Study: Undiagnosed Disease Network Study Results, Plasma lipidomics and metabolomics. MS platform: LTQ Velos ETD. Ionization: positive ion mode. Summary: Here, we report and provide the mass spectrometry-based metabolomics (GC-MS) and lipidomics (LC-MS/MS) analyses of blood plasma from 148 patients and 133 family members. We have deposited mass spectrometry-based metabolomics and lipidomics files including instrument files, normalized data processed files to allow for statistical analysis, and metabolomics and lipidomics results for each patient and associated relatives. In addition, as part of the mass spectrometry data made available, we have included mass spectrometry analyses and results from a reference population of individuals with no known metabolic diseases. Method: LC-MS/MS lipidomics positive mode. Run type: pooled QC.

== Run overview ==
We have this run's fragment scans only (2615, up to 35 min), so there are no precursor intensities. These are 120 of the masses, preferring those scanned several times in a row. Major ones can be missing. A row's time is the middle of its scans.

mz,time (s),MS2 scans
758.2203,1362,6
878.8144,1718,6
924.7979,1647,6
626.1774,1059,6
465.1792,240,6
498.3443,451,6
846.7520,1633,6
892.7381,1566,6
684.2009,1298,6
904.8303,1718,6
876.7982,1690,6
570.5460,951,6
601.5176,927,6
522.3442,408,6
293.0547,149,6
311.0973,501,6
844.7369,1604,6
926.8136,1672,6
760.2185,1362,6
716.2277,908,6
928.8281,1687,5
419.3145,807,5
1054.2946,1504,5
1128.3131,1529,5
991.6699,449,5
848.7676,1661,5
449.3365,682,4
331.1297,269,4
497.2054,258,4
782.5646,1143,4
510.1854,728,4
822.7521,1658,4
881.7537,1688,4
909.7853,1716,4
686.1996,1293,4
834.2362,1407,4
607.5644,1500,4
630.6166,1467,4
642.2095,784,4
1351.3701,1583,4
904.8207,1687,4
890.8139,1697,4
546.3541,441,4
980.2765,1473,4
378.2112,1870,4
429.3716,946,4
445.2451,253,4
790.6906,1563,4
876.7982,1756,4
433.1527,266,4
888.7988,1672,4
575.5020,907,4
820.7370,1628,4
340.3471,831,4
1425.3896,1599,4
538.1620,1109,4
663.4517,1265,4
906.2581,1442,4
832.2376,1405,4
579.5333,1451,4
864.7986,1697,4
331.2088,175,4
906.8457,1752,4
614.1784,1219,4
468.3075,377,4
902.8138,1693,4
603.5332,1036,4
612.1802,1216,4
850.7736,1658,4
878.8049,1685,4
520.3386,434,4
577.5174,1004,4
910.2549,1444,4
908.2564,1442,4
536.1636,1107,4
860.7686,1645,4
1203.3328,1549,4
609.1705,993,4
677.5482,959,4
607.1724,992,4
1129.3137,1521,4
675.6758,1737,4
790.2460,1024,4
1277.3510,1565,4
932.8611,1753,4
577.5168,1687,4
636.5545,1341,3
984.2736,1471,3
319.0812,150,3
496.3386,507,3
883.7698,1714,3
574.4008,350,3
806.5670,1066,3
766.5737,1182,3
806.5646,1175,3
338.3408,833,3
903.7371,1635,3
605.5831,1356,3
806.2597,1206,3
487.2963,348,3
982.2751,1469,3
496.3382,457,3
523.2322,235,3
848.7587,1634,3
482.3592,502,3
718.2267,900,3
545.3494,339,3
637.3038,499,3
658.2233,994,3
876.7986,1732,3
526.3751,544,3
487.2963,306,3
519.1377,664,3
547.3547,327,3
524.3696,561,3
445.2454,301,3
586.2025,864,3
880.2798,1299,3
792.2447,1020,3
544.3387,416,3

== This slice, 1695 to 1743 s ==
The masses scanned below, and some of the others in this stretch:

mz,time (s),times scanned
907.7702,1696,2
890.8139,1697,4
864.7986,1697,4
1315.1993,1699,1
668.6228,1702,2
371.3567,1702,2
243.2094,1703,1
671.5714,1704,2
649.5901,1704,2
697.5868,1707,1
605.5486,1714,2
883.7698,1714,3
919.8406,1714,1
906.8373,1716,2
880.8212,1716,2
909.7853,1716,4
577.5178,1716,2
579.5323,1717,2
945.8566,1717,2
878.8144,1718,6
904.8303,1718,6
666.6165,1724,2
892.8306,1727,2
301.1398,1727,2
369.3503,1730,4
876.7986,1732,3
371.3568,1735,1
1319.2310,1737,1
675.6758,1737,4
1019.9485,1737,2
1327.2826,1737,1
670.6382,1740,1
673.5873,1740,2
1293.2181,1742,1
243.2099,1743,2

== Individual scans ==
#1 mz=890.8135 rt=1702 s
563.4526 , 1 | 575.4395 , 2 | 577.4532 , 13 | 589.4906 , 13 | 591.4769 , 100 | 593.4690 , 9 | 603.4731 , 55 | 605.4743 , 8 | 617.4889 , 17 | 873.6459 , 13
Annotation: Composition C56H108NO6+; not identified further. A better scan would help confirm this. Some main peaks are unassigned, so the spectrum may be mixed.

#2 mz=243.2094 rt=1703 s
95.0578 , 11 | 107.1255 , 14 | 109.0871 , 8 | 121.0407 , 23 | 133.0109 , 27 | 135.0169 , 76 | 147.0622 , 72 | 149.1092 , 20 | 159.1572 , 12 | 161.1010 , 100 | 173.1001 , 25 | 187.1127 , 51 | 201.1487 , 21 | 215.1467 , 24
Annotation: Tentative composition C18H27+. A better scan would help confirm this. Some main peaks are unassigned, so the spectrum may be mixed.

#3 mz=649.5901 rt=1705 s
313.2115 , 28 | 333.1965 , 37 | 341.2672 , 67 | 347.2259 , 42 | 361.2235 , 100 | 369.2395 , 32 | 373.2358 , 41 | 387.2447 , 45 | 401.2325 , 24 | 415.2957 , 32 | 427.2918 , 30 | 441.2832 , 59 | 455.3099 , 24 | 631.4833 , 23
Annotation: Tentative composition C45H77O2+. A better scan would help confirm this. Some main peaks are unassigned, so the spectrum may be mixed.

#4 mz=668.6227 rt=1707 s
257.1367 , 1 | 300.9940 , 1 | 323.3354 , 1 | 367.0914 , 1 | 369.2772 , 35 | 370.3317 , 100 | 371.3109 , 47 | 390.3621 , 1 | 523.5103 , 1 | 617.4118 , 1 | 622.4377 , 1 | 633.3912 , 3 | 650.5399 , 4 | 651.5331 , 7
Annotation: Tentative composition C45H80NO2+. The selected precursor is its M+2 isotope peak.

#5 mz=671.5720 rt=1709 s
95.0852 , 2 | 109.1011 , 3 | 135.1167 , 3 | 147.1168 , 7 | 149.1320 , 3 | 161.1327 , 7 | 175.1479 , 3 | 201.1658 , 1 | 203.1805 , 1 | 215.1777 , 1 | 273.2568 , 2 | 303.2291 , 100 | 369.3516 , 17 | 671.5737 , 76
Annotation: C45H76O2, [M+Na]+: CE 18:2 or an isomer (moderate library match). The chain is known only by its carbons and double bonds.
Assigned peaks: 161.1327 C12H17+; 303.2291 C18H32NaO2+; 369.3516 C27H45+; 671.5737 precursor

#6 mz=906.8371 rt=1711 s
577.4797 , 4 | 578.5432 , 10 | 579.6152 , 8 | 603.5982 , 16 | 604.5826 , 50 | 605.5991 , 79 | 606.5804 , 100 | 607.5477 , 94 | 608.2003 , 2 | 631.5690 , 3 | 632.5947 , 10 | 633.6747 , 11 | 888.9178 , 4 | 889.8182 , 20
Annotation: Tentative composition C57H110NO6+. The selected precursor is its M+2 isotope peak.

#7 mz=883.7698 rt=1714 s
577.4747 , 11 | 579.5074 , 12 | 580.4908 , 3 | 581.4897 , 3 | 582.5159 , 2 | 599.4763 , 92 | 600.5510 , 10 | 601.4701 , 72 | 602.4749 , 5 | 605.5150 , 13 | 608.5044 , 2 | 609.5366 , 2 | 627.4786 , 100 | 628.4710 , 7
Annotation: Composition C55H104NaO6+; not identified further. A better scan would help confirm this. Some main peaks are unassigned, so the spectrum may be mixed.

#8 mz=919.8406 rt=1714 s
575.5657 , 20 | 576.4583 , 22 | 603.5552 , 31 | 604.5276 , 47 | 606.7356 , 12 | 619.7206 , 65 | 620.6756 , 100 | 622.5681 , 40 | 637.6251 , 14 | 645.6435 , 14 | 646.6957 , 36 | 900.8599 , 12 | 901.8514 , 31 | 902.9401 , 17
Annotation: Tentative composition C57H111N2O6+. This ion alone may not settle the call.

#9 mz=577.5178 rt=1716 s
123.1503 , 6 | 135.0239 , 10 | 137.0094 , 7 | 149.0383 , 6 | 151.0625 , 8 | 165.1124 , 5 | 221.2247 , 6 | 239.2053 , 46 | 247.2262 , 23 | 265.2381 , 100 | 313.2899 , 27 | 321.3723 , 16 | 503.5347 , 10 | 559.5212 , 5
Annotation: Composition C37H69O4+; not identified further. A better scan would help confirm this.

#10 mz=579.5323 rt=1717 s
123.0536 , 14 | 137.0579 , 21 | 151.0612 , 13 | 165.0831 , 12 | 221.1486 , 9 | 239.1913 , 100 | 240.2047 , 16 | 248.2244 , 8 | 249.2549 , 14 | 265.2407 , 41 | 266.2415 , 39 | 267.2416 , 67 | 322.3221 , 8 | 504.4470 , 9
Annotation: Composition C37H71O4+; not identified further. A better scan would help confirm this.

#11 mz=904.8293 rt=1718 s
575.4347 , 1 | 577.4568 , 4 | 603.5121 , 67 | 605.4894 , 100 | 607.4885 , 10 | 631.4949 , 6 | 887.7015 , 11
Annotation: Tentative composition C57H110NO6+. A better scan would help confirm this. Some main peaks are unassigned, so the spectrum may be mixed.

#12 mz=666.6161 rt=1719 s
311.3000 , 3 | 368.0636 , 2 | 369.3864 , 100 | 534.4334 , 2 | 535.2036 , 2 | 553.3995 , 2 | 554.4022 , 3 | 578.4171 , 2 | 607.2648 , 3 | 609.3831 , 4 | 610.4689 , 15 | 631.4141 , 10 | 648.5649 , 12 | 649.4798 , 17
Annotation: Tentative composition C45H80NO2+. A better scan would help confirm this. Some main peaks are unassigned, so the spectrum may be mixed.

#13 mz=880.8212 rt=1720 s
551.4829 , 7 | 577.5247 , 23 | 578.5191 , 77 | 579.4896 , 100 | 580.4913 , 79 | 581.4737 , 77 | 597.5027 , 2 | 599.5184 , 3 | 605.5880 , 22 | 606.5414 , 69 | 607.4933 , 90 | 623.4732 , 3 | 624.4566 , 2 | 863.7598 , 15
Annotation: Tentative composition C55H108NO6+. The selected precursor is its M+2 isotope peak.

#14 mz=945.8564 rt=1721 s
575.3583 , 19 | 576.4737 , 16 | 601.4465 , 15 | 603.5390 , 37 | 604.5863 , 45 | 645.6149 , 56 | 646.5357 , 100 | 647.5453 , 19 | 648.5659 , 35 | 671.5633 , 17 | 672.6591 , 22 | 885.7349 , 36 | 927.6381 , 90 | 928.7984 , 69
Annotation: Tentative composition C59H113N2O6+. This ion alone may not settle the call.

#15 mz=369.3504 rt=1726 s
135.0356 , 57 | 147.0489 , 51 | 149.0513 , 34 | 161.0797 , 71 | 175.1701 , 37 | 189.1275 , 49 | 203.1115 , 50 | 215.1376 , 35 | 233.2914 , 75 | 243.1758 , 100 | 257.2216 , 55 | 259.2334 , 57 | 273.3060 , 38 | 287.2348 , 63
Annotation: Tentative composition C27H45+. A better scan would help confirm this. Some main peaks are unassigned, so the spectrum may be mixed.

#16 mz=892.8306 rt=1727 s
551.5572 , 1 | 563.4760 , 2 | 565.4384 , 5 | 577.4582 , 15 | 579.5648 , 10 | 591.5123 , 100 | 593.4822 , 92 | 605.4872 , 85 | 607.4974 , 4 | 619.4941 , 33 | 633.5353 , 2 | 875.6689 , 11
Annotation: Tentative composition C56H110NO6+. A better scan would help confirm this. Some main peaks are unassigned, so the spectrum may be mixed.

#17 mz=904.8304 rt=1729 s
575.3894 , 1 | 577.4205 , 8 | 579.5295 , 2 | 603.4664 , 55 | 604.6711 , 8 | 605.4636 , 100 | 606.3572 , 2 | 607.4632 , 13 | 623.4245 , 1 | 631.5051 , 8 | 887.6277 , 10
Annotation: Tentative composition C57H110NO6+. A better scan would help confirm this. Some main peaks are unassigned, so the spectrum may be mixed.

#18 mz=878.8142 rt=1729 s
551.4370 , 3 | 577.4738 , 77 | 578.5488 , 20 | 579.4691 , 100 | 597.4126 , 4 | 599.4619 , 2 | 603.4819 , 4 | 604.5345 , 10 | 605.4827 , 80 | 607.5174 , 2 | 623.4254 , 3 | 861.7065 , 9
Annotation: Tentative composition C55H108NO6+. Some main peaks are unassigned, so the spectrum may be mixed.

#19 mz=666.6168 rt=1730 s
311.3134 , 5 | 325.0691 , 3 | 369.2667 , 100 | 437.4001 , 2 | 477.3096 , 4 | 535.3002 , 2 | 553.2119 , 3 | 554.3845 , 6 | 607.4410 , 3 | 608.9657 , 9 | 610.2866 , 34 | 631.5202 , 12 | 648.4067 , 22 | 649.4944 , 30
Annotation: Tentative composition C45H80NO2+. A better scan would help confirm this.

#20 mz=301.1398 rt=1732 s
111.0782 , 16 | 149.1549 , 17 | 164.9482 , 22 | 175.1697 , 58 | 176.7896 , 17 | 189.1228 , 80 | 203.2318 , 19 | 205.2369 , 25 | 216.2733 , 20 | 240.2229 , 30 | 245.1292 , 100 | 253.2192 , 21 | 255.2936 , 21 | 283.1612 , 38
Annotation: Composition C16H22NaO4+; not identified further. A better scan would help confirm this.

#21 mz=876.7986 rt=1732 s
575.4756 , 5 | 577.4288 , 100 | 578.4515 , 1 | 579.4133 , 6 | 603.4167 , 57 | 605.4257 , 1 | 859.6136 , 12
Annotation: Tentative composition C55H106NO6+. Some main peaks are unassigned, so the spectrum may be mixed.

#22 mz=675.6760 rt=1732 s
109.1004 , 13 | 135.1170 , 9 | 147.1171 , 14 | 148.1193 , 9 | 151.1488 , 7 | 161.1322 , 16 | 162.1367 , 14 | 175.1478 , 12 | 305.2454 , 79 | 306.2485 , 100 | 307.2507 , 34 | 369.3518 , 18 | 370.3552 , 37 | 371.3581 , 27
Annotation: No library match. Formula: undetermined. By mass alone: 161.1322 C12H17+, 147.1171 C11H15+, 135.1170 C10H15+.

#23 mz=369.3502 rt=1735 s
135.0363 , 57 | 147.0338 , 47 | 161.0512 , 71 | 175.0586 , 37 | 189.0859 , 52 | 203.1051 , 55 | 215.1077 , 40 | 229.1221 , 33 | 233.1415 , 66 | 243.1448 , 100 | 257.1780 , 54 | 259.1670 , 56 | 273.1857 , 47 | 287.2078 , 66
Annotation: Composition C27H45+; not identified further. A better scan would help confirm this. Some main peaks are unassigned, so the spectrum may be mixed.

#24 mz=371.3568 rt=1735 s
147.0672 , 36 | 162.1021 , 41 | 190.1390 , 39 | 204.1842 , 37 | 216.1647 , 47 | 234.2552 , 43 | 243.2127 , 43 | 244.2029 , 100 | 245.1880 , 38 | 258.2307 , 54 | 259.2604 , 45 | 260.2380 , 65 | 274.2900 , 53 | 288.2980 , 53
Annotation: Tentative composition C27H45+. The selected precursor is its M+2 isotope peak.

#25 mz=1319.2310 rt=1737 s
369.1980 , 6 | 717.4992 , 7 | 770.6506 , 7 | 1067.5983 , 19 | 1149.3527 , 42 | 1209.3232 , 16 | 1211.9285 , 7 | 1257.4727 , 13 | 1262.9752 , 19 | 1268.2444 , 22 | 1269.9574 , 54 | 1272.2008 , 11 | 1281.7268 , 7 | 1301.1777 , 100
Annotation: Composition C90H160NO4+; not identified further. This ion alone may not settle the call. Some main peaks are unassigned, so the spectrum may be mixed.

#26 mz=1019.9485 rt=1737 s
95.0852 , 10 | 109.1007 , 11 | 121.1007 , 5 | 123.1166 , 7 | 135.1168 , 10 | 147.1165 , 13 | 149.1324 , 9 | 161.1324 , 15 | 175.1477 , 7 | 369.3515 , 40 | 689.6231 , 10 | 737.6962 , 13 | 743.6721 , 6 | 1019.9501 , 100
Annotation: Likely formula C72H122O2 ([M+H]+, ion C72H123O2+). A better scan would help confirm this. (p = 0.71).
Assigned peaks: 95.0852 C7H11+; 109.1007 C8H13+; 121.1007 C9H13+; 123.1166 C9H15+; 135.1168 C10H15+; 147.1165 C11H15+; 149.1324 C11H17+; 161.1324 C12H17+; 175.1477 C13H19+; 369.3515 C27H45+; 689.6231 C48H81O2+; 737.6962 C54H89+; 743.6721 C52H87O2+; 1019.9501 precursor
Ranked candidates for C72H122O2 [M+H]+: CC(C)CCCC(C)C1CCC2C3CC=C4CC(CCCCCCCCC=CCCCCCCCC(=O)OC5CCC6(C)C(=CCC7C6CCC6(C)C(C(C)CCCC(C)C)CCC76)C5)CCC4(C)C3CCC12C 25%; not listed 75%

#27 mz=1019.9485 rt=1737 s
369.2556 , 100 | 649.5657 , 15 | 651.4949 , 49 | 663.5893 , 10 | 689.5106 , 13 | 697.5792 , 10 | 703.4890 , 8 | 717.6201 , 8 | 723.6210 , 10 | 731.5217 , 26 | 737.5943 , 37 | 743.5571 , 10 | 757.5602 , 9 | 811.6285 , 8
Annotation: Tentative composition C72H123O2+. A better scan would help confirm this.

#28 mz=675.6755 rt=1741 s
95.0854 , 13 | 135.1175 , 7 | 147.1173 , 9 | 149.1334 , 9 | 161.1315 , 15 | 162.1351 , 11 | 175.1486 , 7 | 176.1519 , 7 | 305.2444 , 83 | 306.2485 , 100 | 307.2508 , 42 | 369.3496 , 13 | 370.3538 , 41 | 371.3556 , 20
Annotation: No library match. Formula: undetermined. By mass alone: 147.1173 C11H15+, 95.0854 C7H11+.

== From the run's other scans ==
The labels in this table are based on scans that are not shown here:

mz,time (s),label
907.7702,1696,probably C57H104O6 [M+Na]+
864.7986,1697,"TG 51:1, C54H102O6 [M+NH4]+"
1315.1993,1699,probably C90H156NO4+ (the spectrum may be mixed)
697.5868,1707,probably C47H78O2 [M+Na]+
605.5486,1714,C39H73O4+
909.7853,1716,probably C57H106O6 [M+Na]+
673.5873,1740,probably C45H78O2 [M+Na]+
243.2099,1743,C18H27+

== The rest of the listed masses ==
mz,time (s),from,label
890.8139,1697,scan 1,probably C56H108NO6+ (the spectrum may be mixed)
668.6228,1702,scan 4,perhaps an isotope peak of C45H80NO2+
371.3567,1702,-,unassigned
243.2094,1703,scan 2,tentatively C18H27+ (the spectrum may be mixed)
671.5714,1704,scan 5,"tentatively CE 18:2 or an isomer, C45H76O2 [M+Na]+"
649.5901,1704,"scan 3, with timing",probably [M+H]+ of the molecule that gives 671.5714 (tentatively CE 18:2 or an isomer)
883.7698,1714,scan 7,probably C55H104NaO6+ (the spectrum may be mixed)
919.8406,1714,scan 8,tentatively C57H111N2O6+
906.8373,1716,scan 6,perhaps an isotope peak of C57H110NO6+
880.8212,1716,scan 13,perhaps an isotope peak of C55H108NO6+
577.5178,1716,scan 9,probably C37H69O4+
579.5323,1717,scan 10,probably C37H71O4+
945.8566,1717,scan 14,tentatively C59H113N2O6+
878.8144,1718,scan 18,tentatively C55H108NO6+ (the spectrum may be mixed)
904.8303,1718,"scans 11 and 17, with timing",probably [M+NH4]+ of the molecule that gives 909.7853 (C57H106O6)
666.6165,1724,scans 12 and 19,tentatively C45H80NO2+ (the spectrum may be mixed)
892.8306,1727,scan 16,tentatively C56H110NO6+ (the spectrum may be mixed)
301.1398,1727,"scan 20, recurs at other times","probably C16H22NaO4+ (perhaps background, or a peak's tail)"
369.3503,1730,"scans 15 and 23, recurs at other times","tentatively C27H45+ (the spectrum may be mixed) (perhaps background, or a peak's tail)"
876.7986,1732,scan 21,tentatively C55H106NO6+ (the spectrum may be mixed)
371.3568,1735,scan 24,perhaps an isotope peak of C27H45+
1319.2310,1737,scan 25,probably C90H160NO4+ (the spectrum may be mixed)
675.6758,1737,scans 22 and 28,unassigned
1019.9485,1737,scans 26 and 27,probably C72H122O2 [M+H]+
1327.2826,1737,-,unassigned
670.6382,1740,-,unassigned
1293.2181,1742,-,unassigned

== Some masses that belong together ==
- At 1704 s, 2 masses probably come from one molecule, tentatively CE 18:2 or an isomer (C45H76O2): 671.5714 [M+Na]+ and 649.5901 [M+H]+.
- At 1716 s, 2 masses probably come from one molecule, C57H106O6: 909.7853 [M+Na]+ and 904.8303 [M+NH4]+.